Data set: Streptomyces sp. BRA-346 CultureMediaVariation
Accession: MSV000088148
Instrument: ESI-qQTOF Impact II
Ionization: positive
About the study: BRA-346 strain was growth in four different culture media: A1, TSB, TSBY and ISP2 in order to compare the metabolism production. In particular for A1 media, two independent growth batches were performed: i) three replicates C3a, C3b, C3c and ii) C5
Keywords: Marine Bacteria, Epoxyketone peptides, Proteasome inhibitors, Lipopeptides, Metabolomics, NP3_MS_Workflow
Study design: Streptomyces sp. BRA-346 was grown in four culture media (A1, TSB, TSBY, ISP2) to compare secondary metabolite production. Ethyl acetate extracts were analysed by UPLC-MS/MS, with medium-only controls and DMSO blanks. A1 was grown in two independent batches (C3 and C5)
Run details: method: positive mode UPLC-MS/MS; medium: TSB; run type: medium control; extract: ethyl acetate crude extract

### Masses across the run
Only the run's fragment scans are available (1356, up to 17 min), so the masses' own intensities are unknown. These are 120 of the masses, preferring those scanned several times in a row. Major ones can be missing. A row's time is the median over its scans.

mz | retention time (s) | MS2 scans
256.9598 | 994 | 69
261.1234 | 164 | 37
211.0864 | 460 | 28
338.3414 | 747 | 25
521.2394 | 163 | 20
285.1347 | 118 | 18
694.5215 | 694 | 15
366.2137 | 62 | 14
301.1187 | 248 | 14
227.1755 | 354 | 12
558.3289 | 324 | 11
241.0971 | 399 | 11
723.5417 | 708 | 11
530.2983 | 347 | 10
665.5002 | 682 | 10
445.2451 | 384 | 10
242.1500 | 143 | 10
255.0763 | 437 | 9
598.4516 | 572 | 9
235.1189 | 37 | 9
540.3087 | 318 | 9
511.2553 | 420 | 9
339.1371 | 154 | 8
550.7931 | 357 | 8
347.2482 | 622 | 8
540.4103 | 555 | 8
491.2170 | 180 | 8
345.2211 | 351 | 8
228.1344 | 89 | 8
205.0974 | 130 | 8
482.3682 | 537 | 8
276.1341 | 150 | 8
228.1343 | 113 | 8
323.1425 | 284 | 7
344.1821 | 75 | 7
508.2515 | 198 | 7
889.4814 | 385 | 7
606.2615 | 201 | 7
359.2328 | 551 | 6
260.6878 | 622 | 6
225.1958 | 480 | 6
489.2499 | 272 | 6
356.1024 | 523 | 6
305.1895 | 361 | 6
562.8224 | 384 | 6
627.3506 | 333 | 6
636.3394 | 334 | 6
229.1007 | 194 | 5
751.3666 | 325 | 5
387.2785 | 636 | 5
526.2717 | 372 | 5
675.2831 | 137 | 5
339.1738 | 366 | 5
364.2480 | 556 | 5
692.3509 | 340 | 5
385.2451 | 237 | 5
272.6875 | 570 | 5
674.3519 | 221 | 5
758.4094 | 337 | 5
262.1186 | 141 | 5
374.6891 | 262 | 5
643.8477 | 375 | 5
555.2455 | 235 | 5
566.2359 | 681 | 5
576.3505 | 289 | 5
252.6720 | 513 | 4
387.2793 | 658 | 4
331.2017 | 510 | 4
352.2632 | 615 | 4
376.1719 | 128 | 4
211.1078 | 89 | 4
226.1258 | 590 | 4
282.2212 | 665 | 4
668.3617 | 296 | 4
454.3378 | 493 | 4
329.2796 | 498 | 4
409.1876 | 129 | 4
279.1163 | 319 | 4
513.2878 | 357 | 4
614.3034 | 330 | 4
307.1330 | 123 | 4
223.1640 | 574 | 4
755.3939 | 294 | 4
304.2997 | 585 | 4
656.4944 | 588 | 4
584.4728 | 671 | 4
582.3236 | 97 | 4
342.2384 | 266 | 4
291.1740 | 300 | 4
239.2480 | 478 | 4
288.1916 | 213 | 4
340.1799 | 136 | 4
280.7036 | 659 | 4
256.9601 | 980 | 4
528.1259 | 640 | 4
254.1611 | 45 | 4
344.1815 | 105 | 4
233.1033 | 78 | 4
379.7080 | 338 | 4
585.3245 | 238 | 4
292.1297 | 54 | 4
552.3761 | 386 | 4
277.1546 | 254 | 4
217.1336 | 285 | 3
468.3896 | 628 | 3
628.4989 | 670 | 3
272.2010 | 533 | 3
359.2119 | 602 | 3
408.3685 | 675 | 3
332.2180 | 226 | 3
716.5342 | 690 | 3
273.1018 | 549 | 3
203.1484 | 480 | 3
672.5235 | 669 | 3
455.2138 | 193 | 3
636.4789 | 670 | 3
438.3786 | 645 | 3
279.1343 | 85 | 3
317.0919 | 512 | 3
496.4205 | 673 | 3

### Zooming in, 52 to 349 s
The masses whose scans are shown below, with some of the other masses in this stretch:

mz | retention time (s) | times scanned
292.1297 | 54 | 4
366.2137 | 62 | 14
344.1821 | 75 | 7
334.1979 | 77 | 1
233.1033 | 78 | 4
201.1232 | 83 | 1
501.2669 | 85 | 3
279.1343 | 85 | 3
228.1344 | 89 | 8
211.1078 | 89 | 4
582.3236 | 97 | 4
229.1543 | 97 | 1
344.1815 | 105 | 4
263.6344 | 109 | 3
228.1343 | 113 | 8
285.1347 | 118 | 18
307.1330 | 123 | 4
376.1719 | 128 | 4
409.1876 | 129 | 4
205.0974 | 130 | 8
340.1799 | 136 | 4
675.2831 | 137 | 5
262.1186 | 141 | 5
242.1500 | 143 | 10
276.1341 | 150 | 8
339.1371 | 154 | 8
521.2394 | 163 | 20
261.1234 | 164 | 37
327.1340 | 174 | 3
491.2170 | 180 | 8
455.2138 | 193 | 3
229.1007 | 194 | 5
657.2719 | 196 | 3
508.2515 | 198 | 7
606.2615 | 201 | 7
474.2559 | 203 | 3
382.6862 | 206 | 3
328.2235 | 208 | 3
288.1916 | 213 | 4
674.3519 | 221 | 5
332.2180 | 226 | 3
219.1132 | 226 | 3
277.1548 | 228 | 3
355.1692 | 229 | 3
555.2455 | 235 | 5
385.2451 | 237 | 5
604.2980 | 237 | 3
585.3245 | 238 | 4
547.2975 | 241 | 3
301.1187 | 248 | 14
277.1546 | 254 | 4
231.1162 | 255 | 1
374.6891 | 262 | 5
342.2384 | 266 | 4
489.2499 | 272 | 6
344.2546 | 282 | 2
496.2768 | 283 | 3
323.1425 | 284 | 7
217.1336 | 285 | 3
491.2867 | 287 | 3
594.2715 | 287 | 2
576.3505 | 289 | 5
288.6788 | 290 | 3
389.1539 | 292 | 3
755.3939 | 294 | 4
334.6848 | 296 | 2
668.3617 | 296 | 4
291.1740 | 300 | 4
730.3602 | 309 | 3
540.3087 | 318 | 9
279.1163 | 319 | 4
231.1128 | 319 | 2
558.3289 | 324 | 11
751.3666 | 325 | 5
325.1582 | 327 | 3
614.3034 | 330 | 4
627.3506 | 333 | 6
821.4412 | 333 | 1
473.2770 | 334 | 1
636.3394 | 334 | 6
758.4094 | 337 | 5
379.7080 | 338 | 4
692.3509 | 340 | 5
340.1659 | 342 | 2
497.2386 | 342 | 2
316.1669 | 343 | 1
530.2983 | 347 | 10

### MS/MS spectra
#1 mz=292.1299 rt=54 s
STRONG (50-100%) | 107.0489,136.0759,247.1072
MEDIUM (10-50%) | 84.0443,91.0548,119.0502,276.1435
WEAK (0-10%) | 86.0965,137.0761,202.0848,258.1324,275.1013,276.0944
C14H18N3O4+; most likely C14H17N3O4 as [M+H]+. No structure assigned. Class: Carboxylic acids and derivatives.
Fragment ions: 84.0443 C4H6NO+; 86.0965 C5H12N+; 91.0548 C7H7+; 107.0489 C7H7O+; 119.0502 C8H7O+; 136.0759 C8H10NO+; 247.1072 C13H15N2O3+

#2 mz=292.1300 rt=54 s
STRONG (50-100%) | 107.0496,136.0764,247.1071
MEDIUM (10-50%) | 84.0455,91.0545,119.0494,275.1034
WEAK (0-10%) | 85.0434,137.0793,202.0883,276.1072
C14H18N3O4+; most likely C14H17N3O4 as [M+H]+. No structure assigned. Class: Carboxylic acids and derivatives.
Fragment ions: 91.0545 C7H7+; 107.0496 C7H7O+; 119.0494 C8H7O+; 136.0764 C8H10NO+; 247.1071 C13H15N2O3+; 275.1034 C14H15N2O4+

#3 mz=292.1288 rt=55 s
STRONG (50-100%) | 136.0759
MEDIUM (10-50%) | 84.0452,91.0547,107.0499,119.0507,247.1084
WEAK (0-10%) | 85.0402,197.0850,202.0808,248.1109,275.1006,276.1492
Tentative composition C14H18N3O4+. Class: Carboxylic acids and derivatives.
Fragment ions: 84.0452 C4H6NO+; 85.0402 C3H5N2O+; 91.0547 C7H7+; 107.0499 C7H7O+; 136.0759 C8H10NO+; 247.1084 C13H15N2O3+

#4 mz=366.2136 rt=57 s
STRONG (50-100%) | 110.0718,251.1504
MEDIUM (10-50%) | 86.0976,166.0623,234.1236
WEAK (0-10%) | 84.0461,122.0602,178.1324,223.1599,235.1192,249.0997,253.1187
[M+H]+ of C17H27N5O4; a weak lead is CC(C)CC(N)C(=O)NC(Cc1cnc[nH]1)C(=O)N1CCCC1C(=O)O or something close to it.
Ranked candidates for C17H27N5O4 [M+H]+: CC(C)CC(N)C(=O)NC(Cc1cnc[nH]1)C(=O)N1CCCC1C(=O)O, p=39%; CCC(C)C(N)C(=O)NC(Cc1cnc[nH]1)C(=O)N1CCCC1C(=O)O, p=17%; something else, p=44%
Fragment ions: 110.0718 C5H8N3+; 122.0602 C7H8NO+; 166.0623 C9H10O3+•; 234.1236 C12H16N3O2+; 235.1192 C11H15N4O2+; 251.1504 C12H19N4O2+; 253.1187 C12H17N2O4+

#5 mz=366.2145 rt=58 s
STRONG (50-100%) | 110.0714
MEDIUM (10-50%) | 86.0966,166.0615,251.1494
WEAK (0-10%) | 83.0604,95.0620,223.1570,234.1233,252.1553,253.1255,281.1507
[M+H]+ of C17H27N5O4; a weak lead is CC(C)CC(N)C(=O)NC(Cc1cnc[nH]1)C(=O)N1CCCC1C(=O)O or something close to it.
Ranked candidates for C17H27N5O4 [M+H]+: CC(C)CC(N)C(=O)NC(Cc1cnc[nH]1)C(=O)N1CCCC1C(=O)O, p=39%; CCC(C)C(N)C(=O)NC(Cc1cnc[nH]1)C(=O)N1CCCC1C(=O)O, p=17%; something else, p=44%
Fragment ions: 83.0604 C4H7N2+; 86.0966 C5H12N+; 110.0714 C5H8N3+; 166.0615 C7H8N3O2+; 234.1233 C12H16N3O2+; 251.1494 C12H19N4O2+; 281.1507 C14H21N2O4+

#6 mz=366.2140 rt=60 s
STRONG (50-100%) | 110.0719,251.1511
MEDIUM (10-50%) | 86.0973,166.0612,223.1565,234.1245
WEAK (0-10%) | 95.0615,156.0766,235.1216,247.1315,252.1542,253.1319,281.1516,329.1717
[M+H]+ of C17H27N5O4; a weak lead is CC(C)CC(N)C(=O)NC(Cc1cnc[nH]1)C(=O)N1CCCC1C(=O)O or something close to it.
Ranked candidates for C17H27N5O4 [M+H]+: CC(C)CC(N)C(=O)NC(Cc1cnc[nH]1)C(=O)N1CCCC1C(=O)O, p=39%; CCC(C)C(N)C(=O)NC(Cc1cnc[nH]1)C(=O)N1CCCC1C(=O)O, p=17%; something else, p=44%
Fragment ions: 86.0973 C5H12N+; 95.0615 C5H7N2+; 110.0719 C5H8N3+; 156.0766 C6H10N3O2+; 166.0612 C7H8N3O2+; 223.1565 C11H19N4O+; 234.1245 C12H16N3O2+; 251.1511 C12H19N4O2+

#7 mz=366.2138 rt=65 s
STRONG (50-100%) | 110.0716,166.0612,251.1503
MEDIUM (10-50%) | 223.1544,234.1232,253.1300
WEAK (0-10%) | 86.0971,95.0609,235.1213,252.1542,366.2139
[M+H]+ of C17H27N5O4; a weak lead is CC(C)CC(N)C(=O)NC(Cc1cnc[nH]1)C(=O)N1CCCC1C(=O)O or something close to it.
Ranked candidates for C17H27N5O4 [M+H]+: CC(C)CC(N)C(=O)NC(Cc1cnc[nH]1)C(=O)N1CCCC1C(=O)O, p=39%; CCC(C)C(N)C(=O)NC(Cc1cnc[nH]1)C(=O)N1CCCC1C(=O)O, p=17%; something else, p=44%
Fragment ions: 86.0971 C5H12N+; 95.0609 C5H7N2+; 110.0716 C5H8N3+; 166.0612 C7H8N3O2+; 234.1232 C12H16N3O2+; 251.1503 C12H19N4O2+; 253.1300 C11H17N4O3+; 366.2139 C17H28N5O4+ precursor

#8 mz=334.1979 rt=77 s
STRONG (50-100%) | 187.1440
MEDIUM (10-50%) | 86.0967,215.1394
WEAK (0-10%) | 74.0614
C14H28N3O6+; most likely C14H27N3O6 as [M+H]+. No structure assigned.
Fragment ions: 86.0967 C5H12N+; 187.1440 C9H19N2O2+; 215.1394 C10H19N2O3+

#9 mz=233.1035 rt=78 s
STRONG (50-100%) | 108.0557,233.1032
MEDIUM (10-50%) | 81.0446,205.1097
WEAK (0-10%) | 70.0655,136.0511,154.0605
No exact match. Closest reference: Cyclo(his-pro), O=C1NC(Cc2cnc[nH]2)C(=O)N2CCCC12 ([M+H]+ 235.1190), shifted by -2.0157 (-H2). Likely C11H12N4O2, observed as [M+H]+. The scaffold is a hypothesis.
Fragment ions: 70.0655 C4H8N+; 81.0446 C4H5N2+; 108.0557 C5H6N3+; 136.0511 C6H6N3O+; 233.1032 C11H13N4O2+ precursor

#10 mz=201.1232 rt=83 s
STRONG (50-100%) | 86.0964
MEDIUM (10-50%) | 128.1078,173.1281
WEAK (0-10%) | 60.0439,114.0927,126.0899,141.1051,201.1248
C9H17N2O3+; most likely C9H16N2O3 as [M+H]+. No structure assigned. Class: Carboxylic acids and derivatives.
Fragment ions: 60.0439 C2H6NO+; 86.0964 C5H12N+; 128.1078 C7H14NO+; 173.1281 C8H17N2O2+; 201.1248 C9H17N2O3+ precursor

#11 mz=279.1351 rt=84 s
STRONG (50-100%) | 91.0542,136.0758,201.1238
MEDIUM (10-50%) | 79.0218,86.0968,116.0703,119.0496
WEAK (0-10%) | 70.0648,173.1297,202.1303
[M+H]+ of C14H18N2O4; probably tyrosyl-proline, NC(Cc1ccc(O)cc1)C(=O)N1CCCC1C(=O)O or a near isomer. Class: Carboxylic acids and derivatives. This scan alone may not settle the call.
Fragment ions: 70.0648 C4H8N+; 86.0968 C5H12N+; 91.0542 C7H7+; 116.0703 C5H10NO2+; 119.0496 C8H7O+; 136.0758 C8H10NO+

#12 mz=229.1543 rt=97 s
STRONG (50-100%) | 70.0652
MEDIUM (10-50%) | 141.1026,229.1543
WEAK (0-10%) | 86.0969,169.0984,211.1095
C11H21N2O3+; most likely C11H20N2O3 as [M+H]+. No structure assigned. Class: Carboxylic acids and derivatives.
Ranked candidates for C11H20N2O3 [M+H]+: Pro-ile, CCC(C)C(NC(=O)C1CCCN1)C(=O)O, p=33%; something else, p=67%
Fragment ions: 70.0652 C4H8N+; 86.0969 C5H12N+; 141.1026 C7H13N2O+; 229.1543 C11H21N2O3+ precursor

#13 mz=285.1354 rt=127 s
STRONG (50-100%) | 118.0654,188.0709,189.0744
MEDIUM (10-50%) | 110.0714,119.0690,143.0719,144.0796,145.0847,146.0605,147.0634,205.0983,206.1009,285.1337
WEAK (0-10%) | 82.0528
Composition C15H17N4O2+; not identified further. Class: Carboxylic acids and derivatives. This scan alone may not settle the call.
Fragment ions: 110.0714 C5H8N3+; 118.0654 C8H8N+; 146.0605 C9H8NO+; 188.0709 C11H10NO2+; 205.0983 C11H13N2O2+; 285.1337 C15H17N4O2+ precursor

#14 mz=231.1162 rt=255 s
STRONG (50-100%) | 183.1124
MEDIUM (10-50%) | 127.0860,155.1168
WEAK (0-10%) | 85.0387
[M+H]+ of C10H18N2O2S; probably 3-(2-methylsulfanylethyl)-6-propan-2-ylpiperazine-2,5-dione, CSCCC1NC(=O)C(C(C)C)NC1=O or a near isomer. Class: Carboximidic acids and derivatives.
Fragment ions: 127.0860 C6H11N2O+; 183.1124 C9H15N2O2+

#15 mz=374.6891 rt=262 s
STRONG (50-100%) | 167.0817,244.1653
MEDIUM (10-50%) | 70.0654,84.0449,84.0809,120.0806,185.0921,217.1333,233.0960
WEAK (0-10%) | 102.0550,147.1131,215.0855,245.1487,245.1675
Small ions: 167.0817 C8H11N2O2+, 147.1131 C6H15N2O2+, 120.0806 C8H10N+, 102.0550 C4H8NO2+, 84.0809 C5H10N+, 84.0449 C4H6NO+, 70.0654 C4H8N+.

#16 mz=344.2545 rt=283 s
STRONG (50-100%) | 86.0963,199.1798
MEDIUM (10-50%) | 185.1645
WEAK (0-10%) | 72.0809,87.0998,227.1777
[M+H]+ of C17H33N3O4; a weak lead is Val-Leu-Ile, CCC(C)C(NC(=O)C(CC(C)C)NC(=O)C(N)C(C)C)C(=O)O or something close to it. Class: Polypeptides.
Fragment ions: 72.0809 C4H10N+; 86.0963 C5H12N+; 185.1645 C10H21N2O+; 199.1798 C11H23N2O+

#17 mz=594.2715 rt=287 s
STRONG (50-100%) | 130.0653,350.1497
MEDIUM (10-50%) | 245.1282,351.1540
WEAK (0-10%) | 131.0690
[M+H]+ of C34H35N5O5; a weak lead is O=C1NC(Cc2cccc(O)c2)C(=O)N2CCCC2C(=O)NC(Cc2ccccc2)C(=O)NC1Cc1c[nH]c2ccccc12 or something close to it. Class: Carboxylic acids and derivatives.
Fragment ions: 130.0653 C9H8N+; 245.1282 C14H17N2O2+; 350.1497 C20H20N3O3+

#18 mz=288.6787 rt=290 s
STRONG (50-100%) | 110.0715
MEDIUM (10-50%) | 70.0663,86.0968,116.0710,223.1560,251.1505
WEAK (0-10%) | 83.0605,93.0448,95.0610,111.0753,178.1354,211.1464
Small ions: 86.0968 C5H12N+.

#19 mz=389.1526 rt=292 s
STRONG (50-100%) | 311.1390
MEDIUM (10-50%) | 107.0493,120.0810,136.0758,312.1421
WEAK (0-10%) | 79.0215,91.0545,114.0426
Candidate ion formulas, none certain: C20H25N2O4S+, score 0.88. If right, neutral C20H24N2O4S, [M+H]+. Under C20H25N2O4S+: fragments: 311.1390 C18H19N2O3+, 136.0758 C8H10NO+, 120.0810 C8H10N+, 107.0493 C7H7O+, 91.0545 C7H7+, 79.0215 C2H7OS+.

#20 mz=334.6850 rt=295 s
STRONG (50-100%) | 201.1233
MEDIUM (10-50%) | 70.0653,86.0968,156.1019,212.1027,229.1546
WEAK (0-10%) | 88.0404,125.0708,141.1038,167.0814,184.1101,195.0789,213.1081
Small ions: 86.0968 C5H12N+, 70.0653 C4H8N+.

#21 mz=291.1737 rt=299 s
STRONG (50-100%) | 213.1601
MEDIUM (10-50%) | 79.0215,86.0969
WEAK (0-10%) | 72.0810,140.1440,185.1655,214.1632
Candidate ion formulas, none certain: C13H27N2O3S+, score 0.83. If right, neutral C13H26N2O3S, [M+H]+. Under C13H27N2O3S+: fragment formulas: 213.1601 C11H21N2O2+, 185.1655 C10H21N2O+, 140.1440 C9H18N+, 86.0969 C5H12N+, 79.0215 C2H7OS+, 72.0810 C4H10N+.

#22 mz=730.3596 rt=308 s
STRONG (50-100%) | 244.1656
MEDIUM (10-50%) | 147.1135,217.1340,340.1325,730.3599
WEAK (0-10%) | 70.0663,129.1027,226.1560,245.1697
Composition C35H52N7O8S+; not identified further. Class: Carboxylic acids and derivatives.
Fragment ions: 129.1027 C6H13N2O+; 147.1135 C6H15N2O2+; 217.1340 C13H17N2O+; 226.1560 C11H20N3O2+; 244.1656 C11H22N3O3+; 730.3599 C35H52N7O8S+ precursor

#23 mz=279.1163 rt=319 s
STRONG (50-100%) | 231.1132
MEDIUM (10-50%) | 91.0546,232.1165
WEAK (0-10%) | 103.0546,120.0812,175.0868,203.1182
C14H19N2O2S+; most likely C14H18N2O2S as [M+H]+. No structure assigned. Class: Carboxylic acids and derivatives.
Ranked candidates for C14H18N2O2S [M+H]+: 3-benzyl-6-(2-methylsulfanylethyl)piperazine-2,5-dione, CSCCC1NC(=O)C(Cc2ccccc2)NC1=O (in silico), p=21%; something else, p=79%
Fragment ions: 91.0546 C7H7+; 103.0546 C8H7+; 120.0812 C8H10N+; 175.0868 C10H11N2O+; 203.1182 C12H15N2O+; 231.1132 C13H15N2O2+

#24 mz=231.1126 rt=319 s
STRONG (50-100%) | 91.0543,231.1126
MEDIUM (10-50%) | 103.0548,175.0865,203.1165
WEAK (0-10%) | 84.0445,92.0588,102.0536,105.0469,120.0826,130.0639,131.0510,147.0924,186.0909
Composition C13H15N2O2+; not identified further.
Ranked candidates: 3-benzyl-6-(2-hydroxyethyl)piperazine-2,5-dione, O=C1NC(Cc2ccccc2)C(=O)NC1CCO as [M+H-H2O]+, p=12%; O=C1NC2CCC(=O)N2C1Cc1ccccc1 as [M+H]+, p=6%; something else, p=82%
Fragment ions: 84.0445 C4H6NO+; 91.0543 C7H7+; 103.0548 C8H7+; 147.0924 C9H11N2+; 175.0865 C10H11N2O+; 186.0909 C12H12NO+; 231.1126 C13H15N2O2+ precursor

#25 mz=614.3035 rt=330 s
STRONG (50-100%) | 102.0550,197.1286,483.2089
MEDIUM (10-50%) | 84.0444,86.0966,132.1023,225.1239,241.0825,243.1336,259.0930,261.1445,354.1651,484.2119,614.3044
C27H44N5O11+; most likely C27H43N5O11 as [M+H]+. No structure assigned. Class: Polypeptides.
Ranked candidates for C27H43N5O11 [M+H]+: CC(C)CC(NC(=O)C(CCC(=O)O)NC(=O)C(CCC(=O)O)NC(=O)C(CC(C)C)NC(=O)C1CCC(=O)N1)C(=O)O (in silico), p=11%; CCC(C)C(NC(=O)C(CCC(=O)O)NC(=O)C(CCC(=O)O)NC(=O)C(NC(=O)C1CCC(=O)N1)C(C)CC)C(=O)O (in silico), p=5%; something else, p=84%
Fragment ions: 84.0444 C4H6NO+; 86.0966 C5H12N+; 102.0550 C4H8NO2+; 132.1023 C6H14NO2+; 197.1286 C10H17N2O2+; 225.1239 C11H17N2O3+; 241.0825 C10H13N2O5+; 243.1336 C11H19N2O4+; 259.0930 C10H15N2O6+; 261.1445 C11H21N2O5+; 354.1651 C16H24N3O6+; 483.2089 C21H31N4O9+; 614.3044 C27H44N5O11+ precursor

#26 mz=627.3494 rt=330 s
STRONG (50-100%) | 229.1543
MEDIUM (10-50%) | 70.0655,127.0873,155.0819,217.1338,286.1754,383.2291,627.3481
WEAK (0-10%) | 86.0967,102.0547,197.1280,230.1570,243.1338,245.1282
[M+H]+ of C32H46N6O7; a weak lead is Isoleucine, L-prolyl-phenylalanyl-prolylglycyl-prolyl-, CCC(C)C(NC(=O)C1CCCN1C(=O)CNC(=O)C1CCCN1C(=O)C(Cc1ccccc1)NC(=O)C1CCCN1)C(=O)O or something close to it. Class: Polypeptides.
Fragment ions: 70.0655 C4H8N+; 86.0967 C5H12N+; 102.0547 C4H8NO2+; 127.0873 C6H11N2O+; 155.0819 C7H11N2O2+; 197.1280 C10H17N2O2+; 217.1338 C13H17N2O+; 229.1543 C11H21N2O3+; 243.1338 C11H19N2O4+; 245.1282 C14H17N2O2+; 286.1754 C13H24N3O4+; 383.2291 C18H31N4O5+; 627.3481 C32H47N6O7+ precursor

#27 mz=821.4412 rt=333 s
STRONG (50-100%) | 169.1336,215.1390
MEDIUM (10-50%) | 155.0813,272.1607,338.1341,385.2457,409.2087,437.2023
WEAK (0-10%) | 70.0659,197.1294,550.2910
C38H61N8O12+; most likely C38H60N8O12 as [M+H]+. No structure assigned.
Ranked candidates for C38H60N8O12 [M+H]+: CC(C)CC(NC(=O)C(NC(=O)C1CCCN1C(=O)C(CCC(=O)O)NC(=O)C1CCC(=O)N1)C(C)C)C(=O)NCC(=O)N1CCCC1C(=O)NC(C(=O)O)C(C)C (in silico), p=20%; something else, p=80%
Fragment ions: 70.0659 C4H8N+; 155.0813 C7H11N2O2+; 169.1336 C9H17N2O+; 197.1294 C10H17N2O2+; 215.1390 C10H19N2O3+; 272.1607 C12H22N3O4+; 338.1341 C15H20N3O6+; 550.2910 C31H40N3O6+

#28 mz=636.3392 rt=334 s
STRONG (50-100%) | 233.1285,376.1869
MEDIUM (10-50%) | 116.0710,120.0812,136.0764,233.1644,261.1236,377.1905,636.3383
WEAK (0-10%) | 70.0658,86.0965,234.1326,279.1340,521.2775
C34H46N5O7+; most likely C34H45N5O7 as [M+H]+. No structure assigned.
Ranked candidates for C34H45N5O7 [M+H]+: CC(C)CC(NC(=O)C(N)Cc1ccccc1)C(=O)N1CCCC1C(=O)NC(Cc1ccc(O)cc1)C(=O)N1CCCC1C(=O)O (in silico), p=6%; CCC(C)C(NC(=O)C(N)Cc1ccccc1)C(=O)N1CCCC1C(=O)NC(Cc1ccc(O)cc1)C(=O)N1CCCC1C(=O)O (in silico), p=5%; something else, p=89%
Fragment ions: 70.0658 C4H8N+; 86.0965 C5H12N+; 116.0710 C5H10NO2+; 120.0812 C8H10N+; 136.0764 C8H10NO+; 233.1285 C13H17N2O2+; 233.1644 C14H21N2O+; 261.1236 C14H17N2O3+; 279.1340 C14H19N2O4+; 376.1869 C19H26N3O5+; 521.2775 C29H37N4O5+; 636.3383 C34H46N5O7+ precursor

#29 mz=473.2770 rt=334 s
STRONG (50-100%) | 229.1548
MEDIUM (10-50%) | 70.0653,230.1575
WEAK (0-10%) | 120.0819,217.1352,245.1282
Composition C25H37N4O5+; not identified further. Class: Polypeptides.
Fragment ions: 70.0653 C4H8N+; 120.0819 C8H10N+; 229.1548 C11H21N2O3+; 245.1282 C14H17N2O2+

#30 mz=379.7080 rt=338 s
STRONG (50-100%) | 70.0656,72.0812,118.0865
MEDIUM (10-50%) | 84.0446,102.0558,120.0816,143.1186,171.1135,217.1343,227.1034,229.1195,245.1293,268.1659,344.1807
Small ions: 143.1186 C7H15N2O+, 120.0816 C8H10N+, 118.0865 C5H12NO2+, 84.0446 C4H6NO+, 72.0812 C4H10N+, 70.0656 C4H8N+.

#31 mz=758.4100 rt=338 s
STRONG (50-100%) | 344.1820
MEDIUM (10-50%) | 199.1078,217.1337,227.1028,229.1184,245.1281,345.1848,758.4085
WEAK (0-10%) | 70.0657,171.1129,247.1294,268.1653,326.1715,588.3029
C37H56N7O10+; most likely C37H55N7O10 as [M+H]+. No structure assigned. Class: Carboxylic acids and derivatives.
Ranked candidates for C37H55N7O10 [M+H]+: CC(NC(=O)C(N)C(C)C)C(=O)N1CCCC1C(=O)NC(Cc1ccccc1)C(=O)N1CCCC1C(=O)NC(CCC(=O)O)C(=O)NC(C(=O)O)C(C)C (in silico), p=22%; something else, p=78%
Fragment ions: 70.0657 C4H8N+; 171.1129 C8H15N2O2+; 199.1078 C9H15N2O3+; 217.1337 C13H17N2O+; 227.1028 C10H15N2O4+; 229.1184 C10H17N2O4+; 245.1281 C14H17N2O2+; 268.1653 C13H22N3O3+; 588.3029 C29H42N5O8+; 758.4085 C37H56N7O10+ precursor

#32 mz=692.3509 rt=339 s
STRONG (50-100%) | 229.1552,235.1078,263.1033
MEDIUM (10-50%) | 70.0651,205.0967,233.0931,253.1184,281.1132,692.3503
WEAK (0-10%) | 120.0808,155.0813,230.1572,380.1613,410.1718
Small ions: 120.0808 C8H10N+, 70.0651 C4H8N+.

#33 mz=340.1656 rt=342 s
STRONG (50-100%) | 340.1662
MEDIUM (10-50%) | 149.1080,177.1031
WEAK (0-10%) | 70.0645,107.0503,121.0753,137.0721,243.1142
Small ions: 149.1080 C9H13N2+, 70.0645 C4H8N+.

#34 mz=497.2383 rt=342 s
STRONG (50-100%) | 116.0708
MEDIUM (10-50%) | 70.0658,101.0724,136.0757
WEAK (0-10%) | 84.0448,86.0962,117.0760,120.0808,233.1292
Small ions: 136.0757 C8H10NO+, 120.0808 C8H10N+, 116.0708 C5H10NO2+, 84.0448 C4H6NO+, 70.0658 C4H8N+.

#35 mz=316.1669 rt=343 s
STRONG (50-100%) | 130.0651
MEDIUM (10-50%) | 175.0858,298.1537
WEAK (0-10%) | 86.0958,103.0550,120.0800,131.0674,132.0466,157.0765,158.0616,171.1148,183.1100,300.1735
C17H22N3O3+; most likely C17H21N3O3 as [M+H]+. No structure assigned.
Fragment ions: 86.0958 C5H12N+; 103.0550 C8H7+; 120.0800 C8H10N+; 130.0651 C9H8N+; 157.0765 C10H9N2+; 175.0858 C10H11N2O+

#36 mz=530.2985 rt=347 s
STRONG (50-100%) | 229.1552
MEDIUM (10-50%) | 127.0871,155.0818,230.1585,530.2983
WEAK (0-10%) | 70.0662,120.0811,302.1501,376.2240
C27H40N5O6+; most likely C27H39N5O6 as [M+H]+. No structure assigned. Class: Polypeptides.
Ranked candidates for C27H39N5O6 [M+H]+: CCC(C)C(NC(=O)C1CCCN1C(=O)C(Cc1ccccc1)NC(=O)C1CCCN1C(=O)CN)C(=O)O, p=49%; CC(C)CC(NC(=O)C1CCCN1C(=O)C(Cc1ccccc1)NC(=O)C1CCCN1C(=O)CN)C(=O)O, p=21%; something else, p=30%
Fragment ions: 70.0662 C4H8N+; 120.0811 C8H10N+; 127.0871 C6H11N2O+; 155.0818 C7H11N2O2+; 229.1552 C11H21N2O3+; 302.1501 C16H20N3O3+; 376.2240 C20H30N3O4+; 530.2983 C27H40N5O6+ precursor

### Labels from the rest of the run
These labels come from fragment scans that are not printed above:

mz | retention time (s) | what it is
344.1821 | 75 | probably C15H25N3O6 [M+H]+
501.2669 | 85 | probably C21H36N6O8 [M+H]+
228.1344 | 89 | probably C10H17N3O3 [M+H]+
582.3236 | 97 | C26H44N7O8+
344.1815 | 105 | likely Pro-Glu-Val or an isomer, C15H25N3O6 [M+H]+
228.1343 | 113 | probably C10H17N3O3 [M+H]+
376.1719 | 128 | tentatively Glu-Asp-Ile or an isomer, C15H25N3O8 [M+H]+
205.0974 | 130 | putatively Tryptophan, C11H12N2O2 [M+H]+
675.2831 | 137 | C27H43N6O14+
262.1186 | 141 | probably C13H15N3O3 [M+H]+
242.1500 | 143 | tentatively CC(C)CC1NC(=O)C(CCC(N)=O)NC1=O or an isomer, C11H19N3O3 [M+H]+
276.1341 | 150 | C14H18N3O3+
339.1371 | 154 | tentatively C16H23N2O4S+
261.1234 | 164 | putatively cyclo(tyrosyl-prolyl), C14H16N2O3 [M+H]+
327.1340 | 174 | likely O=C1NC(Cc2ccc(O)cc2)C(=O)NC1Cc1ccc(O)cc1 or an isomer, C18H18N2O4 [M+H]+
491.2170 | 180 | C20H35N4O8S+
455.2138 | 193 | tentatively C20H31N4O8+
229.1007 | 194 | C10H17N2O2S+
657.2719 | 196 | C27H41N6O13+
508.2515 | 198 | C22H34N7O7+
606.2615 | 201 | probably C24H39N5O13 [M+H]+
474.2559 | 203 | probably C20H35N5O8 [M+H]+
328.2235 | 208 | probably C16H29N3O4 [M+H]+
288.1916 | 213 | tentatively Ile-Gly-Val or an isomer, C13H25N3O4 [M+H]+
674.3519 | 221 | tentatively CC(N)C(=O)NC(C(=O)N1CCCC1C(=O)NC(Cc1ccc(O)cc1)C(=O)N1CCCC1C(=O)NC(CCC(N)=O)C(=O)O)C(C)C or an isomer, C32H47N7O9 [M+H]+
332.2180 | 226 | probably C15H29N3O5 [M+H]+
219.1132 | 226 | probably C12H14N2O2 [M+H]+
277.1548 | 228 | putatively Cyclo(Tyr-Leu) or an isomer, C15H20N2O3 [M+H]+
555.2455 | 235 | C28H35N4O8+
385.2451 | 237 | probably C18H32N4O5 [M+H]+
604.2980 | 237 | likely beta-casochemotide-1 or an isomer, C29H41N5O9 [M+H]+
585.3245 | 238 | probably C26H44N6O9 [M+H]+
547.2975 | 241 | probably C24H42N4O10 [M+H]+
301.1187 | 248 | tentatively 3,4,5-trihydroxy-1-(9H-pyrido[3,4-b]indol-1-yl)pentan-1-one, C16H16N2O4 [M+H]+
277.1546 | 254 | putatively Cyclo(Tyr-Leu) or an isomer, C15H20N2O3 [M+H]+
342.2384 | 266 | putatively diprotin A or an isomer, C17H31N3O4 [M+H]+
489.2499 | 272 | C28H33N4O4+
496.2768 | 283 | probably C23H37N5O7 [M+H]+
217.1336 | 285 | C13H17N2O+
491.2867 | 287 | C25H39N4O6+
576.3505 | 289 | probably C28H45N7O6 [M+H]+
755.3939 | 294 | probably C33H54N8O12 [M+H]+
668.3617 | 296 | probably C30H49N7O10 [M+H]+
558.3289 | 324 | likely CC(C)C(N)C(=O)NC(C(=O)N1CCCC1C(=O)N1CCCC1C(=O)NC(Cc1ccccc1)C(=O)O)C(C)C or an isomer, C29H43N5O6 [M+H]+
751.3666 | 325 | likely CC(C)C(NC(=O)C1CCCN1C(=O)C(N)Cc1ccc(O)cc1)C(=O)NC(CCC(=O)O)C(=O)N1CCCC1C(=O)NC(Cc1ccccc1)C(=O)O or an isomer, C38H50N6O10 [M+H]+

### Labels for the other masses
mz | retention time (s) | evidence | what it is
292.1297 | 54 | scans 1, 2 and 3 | probably C14H17N3O4 [M+H]+
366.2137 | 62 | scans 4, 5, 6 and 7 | tentatively CC(C)CC(N)C(=O)NC(Cc1cnc[nH]1)C(=O)N1CCCC1C(=O)O or an isomer, C17H27N5O4 [M+H]+
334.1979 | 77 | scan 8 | probably C14H27N3O6 [M+H]+
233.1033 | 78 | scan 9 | probably C11H12N4O2 [M+H]+
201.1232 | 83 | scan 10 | probably C9H16N2O3 [M+H]+
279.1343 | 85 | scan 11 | likely tyrosyl-proline or an isomer, C14H18N2O4 [M+H]+
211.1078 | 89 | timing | probably [M+H-NH3]+ of the molecule that gives 228.1344 (C10H17N3O3)
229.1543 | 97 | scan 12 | probably C11H20N2O3 [M+H]+
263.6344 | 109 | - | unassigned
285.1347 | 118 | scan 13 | probably C15H17N4O2+
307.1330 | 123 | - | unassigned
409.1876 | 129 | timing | probably [2M+H]+ of the molecule that gives 205.0974 (putatively Tryptophan)
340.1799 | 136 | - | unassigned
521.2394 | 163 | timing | probably [2M+H]+ of the molecule that gives 261.1234 (putatively cyclo(tyrosyl-prolyl))
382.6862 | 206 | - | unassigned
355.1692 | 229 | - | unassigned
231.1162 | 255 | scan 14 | likely 3-(2-methylsulfanylethyl)-6-propan-2-ylpiperazine-2,5-dione or an isomer, C10H18N2O2S [M+H]+
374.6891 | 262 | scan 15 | unassigned
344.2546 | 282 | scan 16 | tentatively Val-Leu-Ile or an isomer, C17H33N3O4 [M+H]+
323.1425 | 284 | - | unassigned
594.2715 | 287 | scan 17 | tentatively O=C1NC(Cc2cccc(O)c2)C(=O)N2CCCC2C(=O)NC(Cc2ccccc2)C(=O)NC1Cc1c[nH]c2ccccc12 or an isomer, C34H35N5O5 [M+H]+
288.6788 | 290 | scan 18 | unassigned
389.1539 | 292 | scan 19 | unassigned
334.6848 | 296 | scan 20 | unassigned
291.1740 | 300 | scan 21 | unassigned
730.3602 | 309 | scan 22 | C35H52N7O8S+
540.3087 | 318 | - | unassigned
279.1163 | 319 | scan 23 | probably C14H18N2O2S [M+H]+
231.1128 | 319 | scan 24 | C13H15N2O2+
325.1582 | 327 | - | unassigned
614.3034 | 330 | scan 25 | probably C27H43N5O11 [M+H]+
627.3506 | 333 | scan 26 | tentatively Isoleucine, L-prolyl-phenylalanyl-prolylglycyl-prolyl- or an isomer, C32H46N6O7 [M+H]+
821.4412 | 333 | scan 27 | probably C38H60N8O12 [M+H]+
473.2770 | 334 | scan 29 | C25H37N4O5+
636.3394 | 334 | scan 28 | probably C34H45N5O7 [M+H]+
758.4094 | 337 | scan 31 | probably C37H55N7O10 [M+H]+
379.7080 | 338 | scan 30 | unassigned
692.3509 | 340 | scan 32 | unassigned
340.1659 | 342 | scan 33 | unassigned
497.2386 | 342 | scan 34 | unassigned
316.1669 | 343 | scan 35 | probably C17H21N3O3 [M+H]+
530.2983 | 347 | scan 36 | probably C27H39N5O6 [M+H]+

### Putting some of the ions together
- At 89 s, 2 masses probably come from one molecule, C10H17N3O3: 228.1344 [M+H]+ and 211.1078 [M+H-NH3]+.
- At 130 s, 2 masses probably come from one molecule, putatively Tryptophan (C11H12N2O2): 205.0974 [M+H]+ and 409.1876 [2M+H]+.
- At 164 s, 2 masses probably come from one molecule, putatively cyclo(tyrosyl-prolyl) (C14H16N2O3): 261.1234 [M+H]+ and 521.2394 [2M+H]+.